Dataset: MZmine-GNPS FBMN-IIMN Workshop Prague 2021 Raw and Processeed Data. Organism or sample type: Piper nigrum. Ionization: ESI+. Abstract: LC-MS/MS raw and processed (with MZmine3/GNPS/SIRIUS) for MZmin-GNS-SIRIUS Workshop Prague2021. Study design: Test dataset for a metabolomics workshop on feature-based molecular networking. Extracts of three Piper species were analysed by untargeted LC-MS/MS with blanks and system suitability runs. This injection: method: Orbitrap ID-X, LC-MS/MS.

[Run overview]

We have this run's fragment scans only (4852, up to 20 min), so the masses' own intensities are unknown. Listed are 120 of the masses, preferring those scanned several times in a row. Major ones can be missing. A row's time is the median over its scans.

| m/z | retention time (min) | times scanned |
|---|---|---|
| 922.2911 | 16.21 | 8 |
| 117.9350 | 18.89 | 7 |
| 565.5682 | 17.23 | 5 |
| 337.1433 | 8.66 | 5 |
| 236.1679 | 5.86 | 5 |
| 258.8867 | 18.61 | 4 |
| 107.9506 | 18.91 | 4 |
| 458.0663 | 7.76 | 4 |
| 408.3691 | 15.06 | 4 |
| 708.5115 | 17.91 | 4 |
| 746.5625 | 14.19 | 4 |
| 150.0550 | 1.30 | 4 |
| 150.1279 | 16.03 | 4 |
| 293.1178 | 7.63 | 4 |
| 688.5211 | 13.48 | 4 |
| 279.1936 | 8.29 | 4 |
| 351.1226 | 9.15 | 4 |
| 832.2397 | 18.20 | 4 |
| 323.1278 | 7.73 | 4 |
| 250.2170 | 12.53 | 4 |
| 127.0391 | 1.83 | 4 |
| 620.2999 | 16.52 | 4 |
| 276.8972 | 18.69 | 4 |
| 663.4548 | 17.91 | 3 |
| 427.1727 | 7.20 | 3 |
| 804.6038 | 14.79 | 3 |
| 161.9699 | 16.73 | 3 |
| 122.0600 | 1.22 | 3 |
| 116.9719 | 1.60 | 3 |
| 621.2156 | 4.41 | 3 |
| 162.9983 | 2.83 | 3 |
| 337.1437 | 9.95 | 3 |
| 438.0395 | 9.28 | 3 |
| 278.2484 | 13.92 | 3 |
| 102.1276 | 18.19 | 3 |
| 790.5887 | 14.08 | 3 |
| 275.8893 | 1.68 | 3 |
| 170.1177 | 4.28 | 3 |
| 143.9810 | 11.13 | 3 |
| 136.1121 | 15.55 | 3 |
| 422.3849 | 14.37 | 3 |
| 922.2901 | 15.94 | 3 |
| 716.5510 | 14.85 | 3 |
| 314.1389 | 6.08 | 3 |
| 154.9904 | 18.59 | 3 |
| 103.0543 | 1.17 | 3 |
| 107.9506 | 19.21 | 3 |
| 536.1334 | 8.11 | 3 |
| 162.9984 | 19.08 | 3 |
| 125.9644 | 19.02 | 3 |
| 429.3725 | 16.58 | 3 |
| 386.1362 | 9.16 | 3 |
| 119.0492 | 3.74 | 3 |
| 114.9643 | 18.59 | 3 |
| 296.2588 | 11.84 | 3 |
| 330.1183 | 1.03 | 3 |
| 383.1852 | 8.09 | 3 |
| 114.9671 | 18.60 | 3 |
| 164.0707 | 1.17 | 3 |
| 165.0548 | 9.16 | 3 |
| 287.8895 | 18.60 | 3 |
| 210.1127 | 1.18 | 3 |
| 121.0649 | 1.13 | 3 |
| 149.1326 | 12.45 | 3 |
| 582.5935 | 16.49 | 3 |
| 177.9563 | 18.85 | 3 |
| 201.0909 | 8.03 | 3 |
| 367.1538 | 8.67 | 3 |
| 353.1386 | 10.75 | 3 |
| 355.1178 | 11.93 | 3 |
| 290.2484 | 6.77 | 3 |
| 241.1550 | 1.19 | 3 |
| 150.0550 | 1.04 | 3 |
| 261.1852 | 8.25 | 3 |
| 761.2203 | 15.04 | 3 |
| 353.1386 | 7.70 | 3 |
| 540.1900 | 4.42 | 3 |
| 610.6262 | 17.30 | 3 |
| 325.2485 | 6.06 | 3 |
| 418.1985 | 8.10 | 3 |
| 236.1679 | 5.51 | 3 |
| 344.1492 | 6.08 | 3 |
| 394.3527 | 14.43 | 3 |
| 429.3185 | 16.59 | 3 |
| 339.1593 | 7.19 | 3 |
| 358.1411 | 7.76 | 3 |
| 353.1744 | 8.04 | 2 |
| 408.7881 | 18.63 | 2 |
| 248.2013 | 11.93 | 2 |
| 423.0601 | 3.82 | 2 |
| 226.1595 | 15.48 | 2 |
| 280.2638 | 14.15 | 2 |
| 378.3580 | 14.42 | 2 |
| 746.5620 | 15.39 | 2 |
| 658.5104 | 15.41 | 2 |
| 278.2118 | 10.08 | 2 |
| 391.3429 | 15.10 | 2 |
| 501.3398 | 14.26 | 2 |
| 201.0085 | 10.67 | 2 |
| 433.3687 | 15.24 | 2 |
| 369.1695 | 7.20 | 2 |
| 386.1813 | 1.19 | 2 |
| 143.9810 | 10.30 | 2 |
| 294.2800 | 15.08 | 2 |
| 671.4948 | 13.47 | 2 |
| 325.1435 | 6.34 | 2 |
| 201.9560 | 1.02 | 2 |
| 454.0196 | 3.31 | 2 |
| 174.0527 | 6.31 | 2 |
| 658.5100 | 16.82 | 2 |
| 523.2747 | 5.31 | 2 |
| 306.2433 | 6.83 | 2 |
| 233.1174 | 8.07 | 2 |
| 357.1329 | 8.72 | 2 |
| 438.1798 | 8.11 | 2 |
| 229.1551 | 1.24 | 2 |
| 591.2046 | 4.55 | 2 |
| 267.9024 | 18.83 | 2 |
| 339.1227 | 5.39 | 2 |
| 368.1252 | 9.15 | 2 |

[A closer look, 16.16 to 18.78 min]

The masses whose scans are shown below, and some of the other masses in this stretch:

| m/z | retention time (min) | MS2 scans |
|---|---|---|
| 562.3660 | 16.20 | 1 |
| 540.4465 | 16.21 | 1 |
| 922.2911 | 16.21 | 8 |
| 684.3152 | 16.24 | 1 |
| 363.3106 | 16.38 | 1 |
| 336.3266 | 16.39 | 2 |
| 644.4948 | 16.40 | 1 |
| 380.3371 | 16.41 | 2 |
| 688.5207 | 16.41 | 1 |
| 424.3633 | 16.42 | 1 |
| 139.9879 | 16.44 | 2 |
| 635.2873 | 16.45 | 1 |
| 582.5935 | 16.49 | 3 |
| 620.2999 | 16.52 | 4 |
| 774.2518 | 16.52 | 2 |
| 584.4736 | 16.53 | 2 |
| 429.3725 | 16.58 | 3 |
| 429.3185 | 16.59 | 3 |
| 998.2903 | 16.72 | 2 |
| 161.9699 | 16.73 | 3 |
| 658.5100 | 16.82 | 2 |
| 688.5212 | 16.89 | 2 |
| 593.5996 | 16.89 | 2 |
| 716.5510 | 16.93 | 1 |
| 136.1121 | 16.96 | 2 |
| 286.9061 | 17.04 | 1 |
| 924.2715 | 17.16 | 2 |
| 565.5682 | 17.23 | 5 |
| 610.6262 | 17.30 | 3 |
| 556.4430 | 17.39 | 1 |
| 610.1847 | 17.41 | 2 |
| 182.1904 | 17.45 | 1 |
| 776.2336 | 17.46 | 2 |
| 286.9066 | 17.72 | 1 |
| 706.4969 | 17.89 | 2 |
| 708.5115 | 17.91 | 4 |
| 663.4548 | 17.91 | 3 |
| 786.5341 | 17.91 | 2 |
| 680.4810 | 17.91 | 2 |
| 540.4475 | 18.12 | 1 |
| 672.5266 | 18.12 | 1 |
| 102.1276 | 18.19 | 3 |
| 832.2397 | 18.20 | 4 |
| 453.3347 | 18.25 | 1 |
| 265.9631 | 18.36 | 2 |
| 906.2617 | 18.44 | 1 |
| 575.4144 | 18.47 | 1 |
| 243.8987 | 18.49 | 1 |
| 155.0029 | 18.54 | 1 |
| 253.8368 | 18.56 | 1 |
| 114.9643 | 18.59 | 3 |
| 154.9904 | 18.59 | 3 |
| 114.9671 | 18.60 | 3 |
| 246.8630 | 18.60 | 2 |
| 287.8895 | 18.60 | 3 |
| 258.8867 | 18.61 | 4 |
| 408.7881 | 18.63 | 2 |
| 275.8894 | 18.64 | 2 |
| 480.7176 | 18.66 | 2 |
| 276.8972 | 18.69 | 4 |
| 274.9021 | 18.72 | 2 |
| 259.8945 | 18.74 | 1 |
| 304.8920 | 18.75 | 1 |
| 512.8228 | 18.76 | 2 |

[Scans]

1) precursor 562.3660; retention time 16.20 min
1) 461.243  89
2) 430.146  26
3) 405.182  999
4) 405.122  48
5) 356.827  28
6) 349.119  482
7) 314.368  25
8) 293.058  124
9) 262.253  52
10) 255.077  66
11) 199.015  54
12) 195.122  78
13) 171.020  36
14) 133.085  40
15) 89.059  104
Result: Candidate ion formulas, none certain: C32H53NO5P+, score 0.32. Small ions: 89.059 C4H9O2+.

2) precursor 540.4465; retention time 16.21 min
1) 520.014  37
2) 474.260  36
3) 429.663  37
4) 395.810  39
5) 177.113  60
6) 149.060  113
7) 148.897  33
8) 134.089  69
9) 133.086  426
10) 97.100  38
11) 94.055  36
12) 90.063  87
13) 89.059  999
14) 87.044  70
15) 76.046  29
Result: C28H62NO8+; most likely C28H58O8 as [M+NH4]+. No structure assigned. Confidence 0.88. Class: Organooxygen compounds.
Possible structures for C28H58O8 [M+NH4]+ (probability): CCCCCCCCCCCCCCOCCOCCOCCOCCOCCOCCOCCO 0.20; CCCCCCCCCCCCC(C)OCCOCCOCCOCCOCCOCCOCCO (in silico) 0.08; something else 0.72
Annotated peaks: 149.060 C9H9O2+; 87.044 C4H7O2+

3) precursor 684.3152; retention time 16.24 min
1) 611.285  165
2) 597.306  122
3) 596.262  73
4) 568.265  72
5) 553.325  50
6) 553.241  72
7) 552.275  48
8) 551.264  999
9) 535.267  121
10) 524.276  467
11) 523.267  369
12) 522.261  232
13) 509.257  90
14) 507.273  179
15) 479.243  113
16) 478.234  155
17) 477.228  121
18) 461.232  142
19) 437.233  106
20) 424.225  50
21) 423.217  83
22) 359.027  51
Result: Candidate ion formulas, none certain: C33H51NO12P+, score 0.40. Mass differences fit C6H10O5 to 522.261.

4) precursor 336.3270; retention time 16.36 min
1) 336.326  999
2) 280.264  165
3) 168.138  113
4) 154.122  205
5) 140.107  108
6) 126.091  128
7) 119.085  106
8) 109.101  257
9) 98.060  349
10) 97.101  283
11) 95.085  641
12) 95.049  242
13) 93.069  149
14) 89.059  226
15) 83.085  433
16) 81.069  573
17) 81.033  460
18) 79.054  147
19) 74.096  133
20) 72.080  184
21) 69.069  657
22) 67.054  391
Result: A weak lead: FA 18:2 amide of isobutylamine, C22H41NO, [M+H]+. Confidence 0.68.
Annotated peaks: 336.326 C22H42NO+ (precursor); 280.264 C18H34NO+ loss of C4H8; 168.138 C10H18NO+ loss of C12H24; 154.122 C9H16NO+ loss of C13H26; 140.107 C8H14NO+ loss of C14H28; 126.091 C7H12NO+; 119.085 C9H11+; 109.101 C8H13+; 98.060 C5H8NO+; 97.101 C7H13+; 95.085 C7H11+; 95.049 C6H7O+; 93.069 C7H9+; 83.085 C6H11+; 81.069 C6H9+; 81.033 C5H5O+; 79.054 C6H7+; 74.096 C4H12N+; 72.080 C4H10N+; 69.069 C5H9+; 67.054 C5H7+

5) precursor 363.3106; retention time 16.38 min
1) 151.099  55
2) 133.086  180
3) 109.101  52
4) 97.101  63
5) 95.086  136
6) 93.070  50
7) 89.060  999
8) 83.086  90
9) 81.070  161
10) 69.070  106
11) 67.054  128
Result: [M+H]+ of C20H42O5; a weak lead is 3,6,9,12-Tetraoxatetracosan-1-ol, CCCCCCCCCCCCOCCOCCOCCOCCO or something close to it. Confidence 0.55.
Possible structures for C20H42O5 [M+H]+ (probability): 3,6,9,12-Tetraoxatetracosan-1-ol, CCCCCCCCCCCCOCCOCCOCCOCCO 0.44; 1-[2-[2-(2-hydroxyethoxy)ethoxy]ethoxy]tetradecan-2-ol, CCCCCCCCCCCCC(O)COCCOCCOCCO 0.04; something else 0.52
Annotated peaks: 109.101 C8H13+; 97.101 C7H13+; 95.086 C7H11+; 93.070 C7H9+; 83.086 C6H11+; 81.070 C6H9+; 69.070 C5H9+; 67.054 C5H7+

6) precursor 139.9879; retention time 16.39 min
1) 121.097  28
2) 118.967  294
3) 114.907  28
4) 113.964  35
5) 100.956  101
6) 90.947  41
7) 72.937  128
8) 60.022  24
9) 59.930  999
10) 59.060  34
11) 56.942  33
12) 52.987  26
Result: Reads as inorganic or metal-containing ion. Confidence 0.80.

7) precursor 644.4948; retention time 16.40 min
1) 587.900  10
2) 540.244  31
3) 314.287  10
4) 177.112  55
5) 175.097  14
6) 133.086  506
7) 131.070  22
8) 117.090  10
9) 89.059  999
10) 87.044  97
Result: C32H70NO11+; most likely C32H66O11 as [M+NH4]+. No structure assigned. Confidence 0.88. Class: Organooxygen compounds.
Possible structures for C32H66O11 [M+NH4]+ (probability): CCCCCCCCCCCCOCCOCCOCCOCCOCCOCCOCCOCCOCCOCCO 0.21; CC(C)CC(C)CC(CC(C)C)OCCOCCOCCOCCOCCOCCOCCOCCOCCOCCO 0.06; CCCCCCCCCCC(C)OCCOCCOCCOCCOCCOCCOCCOCCOCCOCCO (in silico) 0.04; something else 0.69
Annotated peaks: 177.112 C8H17O4+; 133.086 C6H13O3+; 89.059 C4H9O2+; 87.044 C4H7O2+

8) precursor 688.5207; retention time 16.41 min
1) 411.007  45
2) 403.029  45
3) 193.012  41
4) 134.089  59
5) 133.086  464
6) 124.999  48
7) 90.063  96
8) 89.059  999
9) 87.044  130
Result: C34H74NO12+; most likely C34H70O12 as [M+NH4]+. No structure assigned. Confidence 0.85. Class: Organooxygen compounds.
Possible structures for C34H70O12 [M+NH4]+ (probability): CCCCCCCCCCCCOCCOCCOCCOCCOCCOCCOCCOCCOCCOCCOCCO 0.36; CCCCCCCCCCC(C)OCCOCCOCCOCCOCCOCCOCCOCCOCCOCCOCCO (in silico) 0.04; something else 0.60
Annotated peaks: 193.012 C9H5O5+; 133.086 C6H13O3+; 89.059 C4H9O2+; 87.044 C4H7O2+

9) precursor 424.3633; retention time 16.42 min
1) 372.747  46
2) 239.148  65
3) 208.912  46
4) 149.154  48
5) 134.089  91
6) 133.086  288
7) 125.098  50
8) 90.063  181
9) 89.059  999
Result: Likely Laureth-5, CCCCCCCCCCCCOCCOCCOCCOCCOCCO or a close isomer (C22H46O6, [M+NH4]+). Confidence 0.74.
Possible structures for C22H46O6 [M+NH4]+ (probability): Laureth-5, CCCCCCCCCCCCOCCOCCOCCOCCOCCO 0.23; CCCCCCCCCCC(C)OCCOCCOCCOCCOCCO 0.17; CCCCCCCCCC(CC)OCCOCCOCCOCCOCCO 0.09; CCCCCCCC(CCCC)OCCOCCOCCOCCOCCO 0.04; something else 0.47
Annotated peaks: 239.148 C10H23O6+ loss of C12H27N

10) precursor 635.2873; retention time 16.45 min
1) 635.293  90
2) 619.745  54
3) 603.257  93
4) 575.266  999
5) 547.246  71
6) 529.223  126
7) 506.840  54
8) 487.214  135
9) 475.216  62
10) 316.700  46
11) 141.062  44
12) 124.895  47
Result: C37H39N4O6+; most likely C37H38N4O6 as [M+H]+. No structure assigned.

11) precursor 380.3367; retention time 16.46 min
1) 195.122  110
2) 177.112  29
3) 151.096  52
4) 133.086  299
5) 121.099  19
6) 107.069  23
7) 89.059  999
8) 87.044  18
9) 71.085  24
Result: Appears at about the same time as scan 5, and together they fit one molecule, C20H42O5, as [M+H]+ there and [M+NH4]+ here. Likely 3,6,9,12-Tetraoxatetracosan-1-ol, CCCCCCCCCCCCOCCOCCOCCOCCO or a close isomer (C20H42O5, [M+NH4]+). Confidence 0.82.
Possible structures for C20H42O5 [M+NH4]+ (probability): 3,6,9,12-Tetraoxatetracosan-1-ol, CCCCCCCCCCCCOCCOCCOCCOCCO 0.34; 2-[2-[2-(2-dodecan-2-yloxyethoxy)ethoxy]ethoxy]ethanol, CCCCCCCCCCC(C)OCCOCCOCCOCCO 0.09; 2-[2-[2-(2-dodecan-3-yloxyethoxy)ethoxy]ethoxy]ethanol, CCCCCCCCCC(CC)OCCOCCOCCOCCO 0.06; something else 0.51
Annotated peaks: 195.122 C8H19O5+ loss of C12H27N; 151.096 C6H15O4+

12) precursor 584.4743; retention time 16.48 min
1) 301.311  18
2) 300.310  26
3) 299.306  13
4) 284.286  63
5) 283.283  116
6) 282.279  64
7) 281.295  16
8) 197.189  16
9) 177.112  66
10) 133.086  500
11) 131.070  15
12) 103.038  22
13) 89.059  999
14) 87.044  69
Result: [M+NH4]+ of C30H62O9; a weak lead is CCCCCCCCCCCCCCOCCOCCOCCOCCOCCOCCOCCOCCO or something close to it. Confidence 0.58.
Annotated peaks: 282.279 C18H36NO+; 177.112 C8H17O4+; 133.086 C6H13O3+; 89.059 C4H9O2+; 87.044 C4H7O2+

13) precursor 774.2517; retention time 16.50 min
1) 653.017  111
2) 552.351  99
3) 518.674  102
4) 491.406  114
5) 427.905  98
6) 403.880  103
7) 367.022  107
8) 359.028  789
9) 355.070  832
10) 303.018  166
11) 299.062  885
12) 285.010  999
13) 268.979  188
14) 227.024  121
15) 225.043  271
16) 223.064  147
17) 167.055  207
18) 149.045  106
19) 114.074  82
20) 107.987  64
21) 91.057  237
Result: Reads as siloxane background ion. Confidence 0.95.

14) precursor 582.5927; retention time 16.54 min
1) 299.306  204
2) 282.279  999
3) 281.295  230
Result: Ion formula probably C36H76N3O2+. Confidence 0.51.
Possible structures for C36H72N2O2 [M+NH4]+ (probability): N-[2-(hexadecanoylamino)ethyl]octadecanamide, CCCCCCCCCCCCCCCCCC(=O)NCCNC(=O)CCCCCCCCCCCCCCC 0.43; something else 0.57
Annotated peaks: 299.306 C18H39N2O+; 282.279 C18H36NO+; 281.295 C18H37N2+

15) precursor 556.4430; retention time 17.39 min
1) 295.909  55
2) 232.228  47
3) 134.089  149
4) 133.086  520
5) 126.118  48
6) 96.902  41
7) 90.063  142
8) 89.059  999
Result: [M+NH4]+ of C28H58O9; a weak lead is Octaethylene glycol monododecyl ether, CCCCCCCCCCCCOCCOCCOCCOCCOCCOCCOCCOCCO or something close to it. Confidence 0.51.
Possible structures for C28H58O9 [M+NH4]+ (probability): Octaethylene glycol monododecyl ether, CCCCCCCCCCCCOCCOCCOCCOCCOCCOCCOCCOCCO 0.41; something else 0.59
Annotated peaks: 133.086 C6H13O3+; 89.059 C4H9O2+

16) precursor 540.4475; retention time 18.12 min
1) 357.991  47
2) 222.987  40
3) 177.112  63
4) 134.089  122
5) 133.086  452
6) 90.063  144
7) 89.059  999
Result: C28H62NO8+; most likely C28H58O8 as [M+NH4]+. No structure assigned. Confidence 0.89.
Possible structures for C28H58O8 [M+NH4]+ (probability): CCCCCCCCCCCCCCOCCOCCOCCOCCOCCOCCOCCO 0.21; CCCCCCCCCCCCC(C)OCCOCCOCCOCCOCCOCCOCCO (in silico) 0.08; something else 0.71

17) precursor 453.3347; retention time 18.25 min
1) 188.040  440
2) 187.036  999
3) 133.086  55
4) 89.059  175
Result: C28H46NaO3+; most likely C28H46O3 as [M+Na]+. No structure assigned. Another ion of the same compound would help confirm this. Confidence 0.71.
Annotated peaks: 187.036 C9H8NaO3+

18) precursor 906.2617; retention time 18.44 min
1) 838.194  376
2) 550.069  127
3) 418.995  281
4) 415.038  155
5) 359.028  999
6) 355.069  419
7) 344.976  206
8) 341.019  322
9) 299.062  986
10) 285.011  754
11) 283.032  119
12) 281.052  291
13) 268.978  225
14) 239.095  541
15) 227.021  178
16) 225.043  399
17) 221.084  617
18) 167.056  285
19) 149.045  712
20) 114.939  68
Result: Mass differences fit C5H8 to 838.194. Small ions: 167.056 C6H7N4O2+.

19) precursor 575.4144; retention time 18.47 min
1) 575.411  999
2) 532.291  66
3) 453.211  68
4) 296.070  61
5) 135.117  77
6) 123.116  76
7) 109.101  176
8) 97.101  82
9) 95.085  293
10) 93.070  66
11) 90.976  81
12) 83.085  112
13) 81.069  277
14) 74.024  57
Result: C29H60NaO9+; most likely C29H60O9 as [M+Na]+. No structure assigned. Another ion of the same compound would help confirm this. Confidence 0.85.
Annotated peaks: 575.411 C29H60NaO9+ (precursor); 135.117 C10H15+; 123.116 C9H15+; 109.101 C8H13+; 97.101 C7H13+; 95.085 C7H11+; 93.070 C7H9+; 83.085 C6H11+; 81.069 C6H9+

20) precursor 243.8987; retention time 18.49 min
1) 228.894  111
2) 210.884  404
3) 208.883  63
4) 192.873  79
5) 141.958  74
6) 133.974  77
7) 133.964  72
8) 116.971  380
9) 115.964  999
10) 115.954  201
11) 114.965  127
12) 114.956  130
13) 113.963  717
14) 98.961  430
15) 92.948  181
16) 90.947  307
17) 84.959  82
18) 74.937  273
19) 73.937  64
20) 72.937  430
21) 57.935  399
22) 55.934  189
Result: Reads as inorganic or metal-containing ion. Confidence 0.65.

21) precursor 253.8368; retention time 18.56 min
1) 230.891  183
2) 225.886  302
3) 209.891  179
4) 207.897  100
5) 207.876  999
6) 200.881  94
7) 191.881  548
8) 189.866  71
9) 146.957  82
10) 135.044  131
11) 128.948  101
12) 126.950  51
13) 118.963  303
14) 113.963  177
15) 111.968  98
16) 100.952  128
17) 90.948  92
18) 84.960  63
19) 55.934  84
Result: Reads as inorganic or metal-containing ion. Confidence 0.65.

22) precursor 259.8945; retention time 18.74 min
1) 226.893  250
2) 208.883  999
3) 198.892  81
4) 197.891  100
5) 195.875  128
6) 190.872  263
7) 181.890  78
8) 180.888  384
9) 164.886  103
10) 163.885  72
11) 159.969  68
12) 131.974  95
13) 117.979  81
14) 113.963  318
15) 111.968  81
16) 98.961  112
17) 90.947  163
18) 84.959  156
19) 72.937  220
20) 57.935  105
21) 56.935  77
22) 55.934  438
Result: Reads as inorganic or metal-containing ion. Confidence 0.65.

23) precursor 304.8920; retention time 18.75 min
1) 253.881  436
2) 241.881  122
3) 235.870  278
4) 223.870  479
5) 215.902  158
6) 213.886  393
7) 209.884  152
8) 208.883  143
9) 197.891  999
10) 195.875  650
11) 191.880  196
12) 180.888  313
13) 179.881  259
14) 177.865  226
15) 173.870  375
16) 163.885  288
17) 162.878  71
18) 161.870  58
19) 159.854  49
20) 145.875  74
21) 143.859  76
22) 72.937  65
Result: Reads as inorganic or metal-containing ion. Confidence 0.80.

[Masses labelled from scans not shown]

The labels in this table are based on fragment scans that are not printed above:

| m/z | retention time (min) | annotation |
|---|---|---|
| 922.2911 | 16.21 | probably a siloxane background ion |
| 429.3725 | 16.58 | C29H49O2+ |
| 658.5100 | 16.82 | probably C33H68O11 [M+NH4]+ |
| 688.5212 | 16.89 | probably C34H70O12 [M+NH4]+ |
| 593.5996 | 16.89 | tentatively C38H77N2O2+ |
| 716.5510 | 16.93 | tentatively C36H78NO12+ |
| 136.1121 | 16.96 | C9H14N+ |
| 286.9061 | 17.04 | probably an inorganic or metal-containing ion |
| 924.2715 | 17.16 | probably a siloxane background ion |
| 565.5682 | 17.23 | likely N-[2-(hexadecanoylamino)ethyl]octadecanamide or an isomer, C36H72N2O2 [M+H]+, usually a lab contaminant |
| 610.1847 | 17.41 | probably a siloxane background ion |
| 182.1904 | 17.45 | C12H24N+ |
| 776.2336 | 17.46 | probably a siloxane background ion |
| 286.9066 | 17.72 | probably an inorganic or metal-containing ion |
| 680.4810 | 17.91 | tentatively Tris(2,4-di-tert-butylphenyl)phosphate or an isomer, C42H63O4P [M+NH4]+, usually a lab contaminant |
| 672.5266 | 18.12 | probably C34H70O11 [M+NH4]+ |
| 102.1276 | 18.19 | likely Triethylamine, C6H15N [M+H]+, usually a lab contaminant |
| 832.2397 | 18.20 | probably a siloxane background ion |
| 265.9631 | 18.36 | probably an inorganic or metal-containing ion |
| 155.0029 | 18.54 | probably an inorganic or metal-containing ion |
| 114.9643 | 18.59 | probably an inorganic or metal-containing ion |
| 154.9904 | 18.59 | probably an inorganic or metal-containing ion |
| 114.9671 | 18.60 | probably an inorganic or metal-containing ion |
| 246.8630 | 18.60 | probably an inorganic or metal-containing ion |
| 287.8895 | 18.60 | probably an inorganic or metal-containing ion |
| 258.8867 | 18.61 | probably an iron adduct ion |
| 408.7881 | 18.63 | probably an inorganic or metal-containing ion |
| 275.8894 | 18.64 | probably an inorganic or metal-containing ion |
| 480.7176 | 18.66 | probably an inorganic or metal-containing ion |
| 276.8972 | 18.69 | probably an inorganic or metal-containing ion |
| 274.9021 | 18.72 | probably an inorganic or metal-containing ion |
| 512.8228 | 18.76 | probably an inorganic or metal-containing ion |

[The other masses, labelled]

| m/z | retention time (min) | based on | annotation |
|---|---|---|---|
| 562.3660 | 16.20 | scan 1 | not assigned |
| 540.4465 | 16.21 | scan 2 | probably C28H58O8 [M+NH4]+, in a PEG-type series, so probably a contaminant |
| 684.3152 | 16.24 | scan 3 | not assigned |
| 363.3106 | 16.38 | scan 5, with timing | probably [M+H]+ of the molecule that gives 380.3371 (likely 3,6,9,12-Tetraoxatetracosan-1-ol or an isomer), usually a lab contaminant |
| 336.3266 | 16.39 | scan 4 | tentatively FA 18:2 amide of isobutylamine, C22H41NO [M+H]+ |
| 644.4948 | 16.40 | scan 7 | probably C32H66O11 [M+NH4]+ |
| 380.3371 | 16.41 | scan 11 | likely 3,6,9,12-Tetraoxatetracosan-1-ol or an isomer, C20H42O5 [M+NH4]+, usually a lab contaminant |
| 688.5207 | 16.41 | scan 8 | probably C34H70O12 [M+NH4]+ |
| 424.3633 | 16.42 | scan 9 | likely Laureth-5 or an isomer, C22H46O6 [M+NH4]+, usually a lab contaminant |
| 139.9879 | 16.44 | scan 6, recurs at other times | probably an inorganic or metal-containing ion (perhaps background, or a peak's tail) |
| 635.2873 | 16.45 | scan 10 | probably C37H38N4O6 [M+H]+ |
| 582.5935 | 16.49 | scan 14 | tentatively C36H76N3O2+ |
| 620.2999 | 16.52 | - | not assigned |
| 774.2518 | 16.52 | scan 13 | probably a siloxane background ion |
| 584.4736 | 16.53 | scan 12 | tentatively CCCCCCCCCCCCCCOCCOCCOCCOCCOCCOCCOCCOCCO or an isomer, C30H62O9 [M+NH4]+, usually a lab contaminant |
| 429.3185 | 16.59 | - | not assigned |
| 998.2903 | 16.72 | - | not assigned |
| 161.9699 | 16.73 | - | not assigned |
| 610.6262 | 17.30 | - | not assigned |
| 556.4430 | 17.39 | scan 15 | tentatively Octaethylene glycol monododecyl ether or an isomer, C28H58O9 [M+NH4]+, usually a lab contaminant |
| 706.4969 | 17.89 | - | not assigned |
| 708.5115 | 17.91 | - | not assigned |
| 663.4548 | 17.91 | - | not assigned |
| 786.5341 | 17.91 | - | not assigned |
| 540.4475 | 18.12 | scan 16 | probably C28H58O8 [M+NH4]+ |
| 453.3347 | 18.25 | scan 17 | probably C28H46O3 [M+Na]+ |
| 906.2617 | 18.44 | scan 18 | not assigned |
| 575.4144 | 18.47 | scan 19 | probably C29H60O9 [M+Na]+ |
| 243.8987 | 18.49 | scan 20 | probably an inorganic or metal-containing ion |
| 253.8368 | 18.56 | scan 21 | probably an inorganic or metal-containing ion |
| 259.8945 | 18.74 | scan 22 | probably an inorganic or metal-containing ion |
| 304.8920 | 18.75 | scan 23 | probably an inorganic or metal-containing ion |

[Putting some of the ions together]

- At 16.41 min, 2 masses probably come from one molecule, likely 3,6,9,12-Tetraoxatetracosan-1-ol or an isomer (C20H42O5), usually a lab contaminant: 380.3371 [M+NH4]+ and 363.3106 [M+H]+.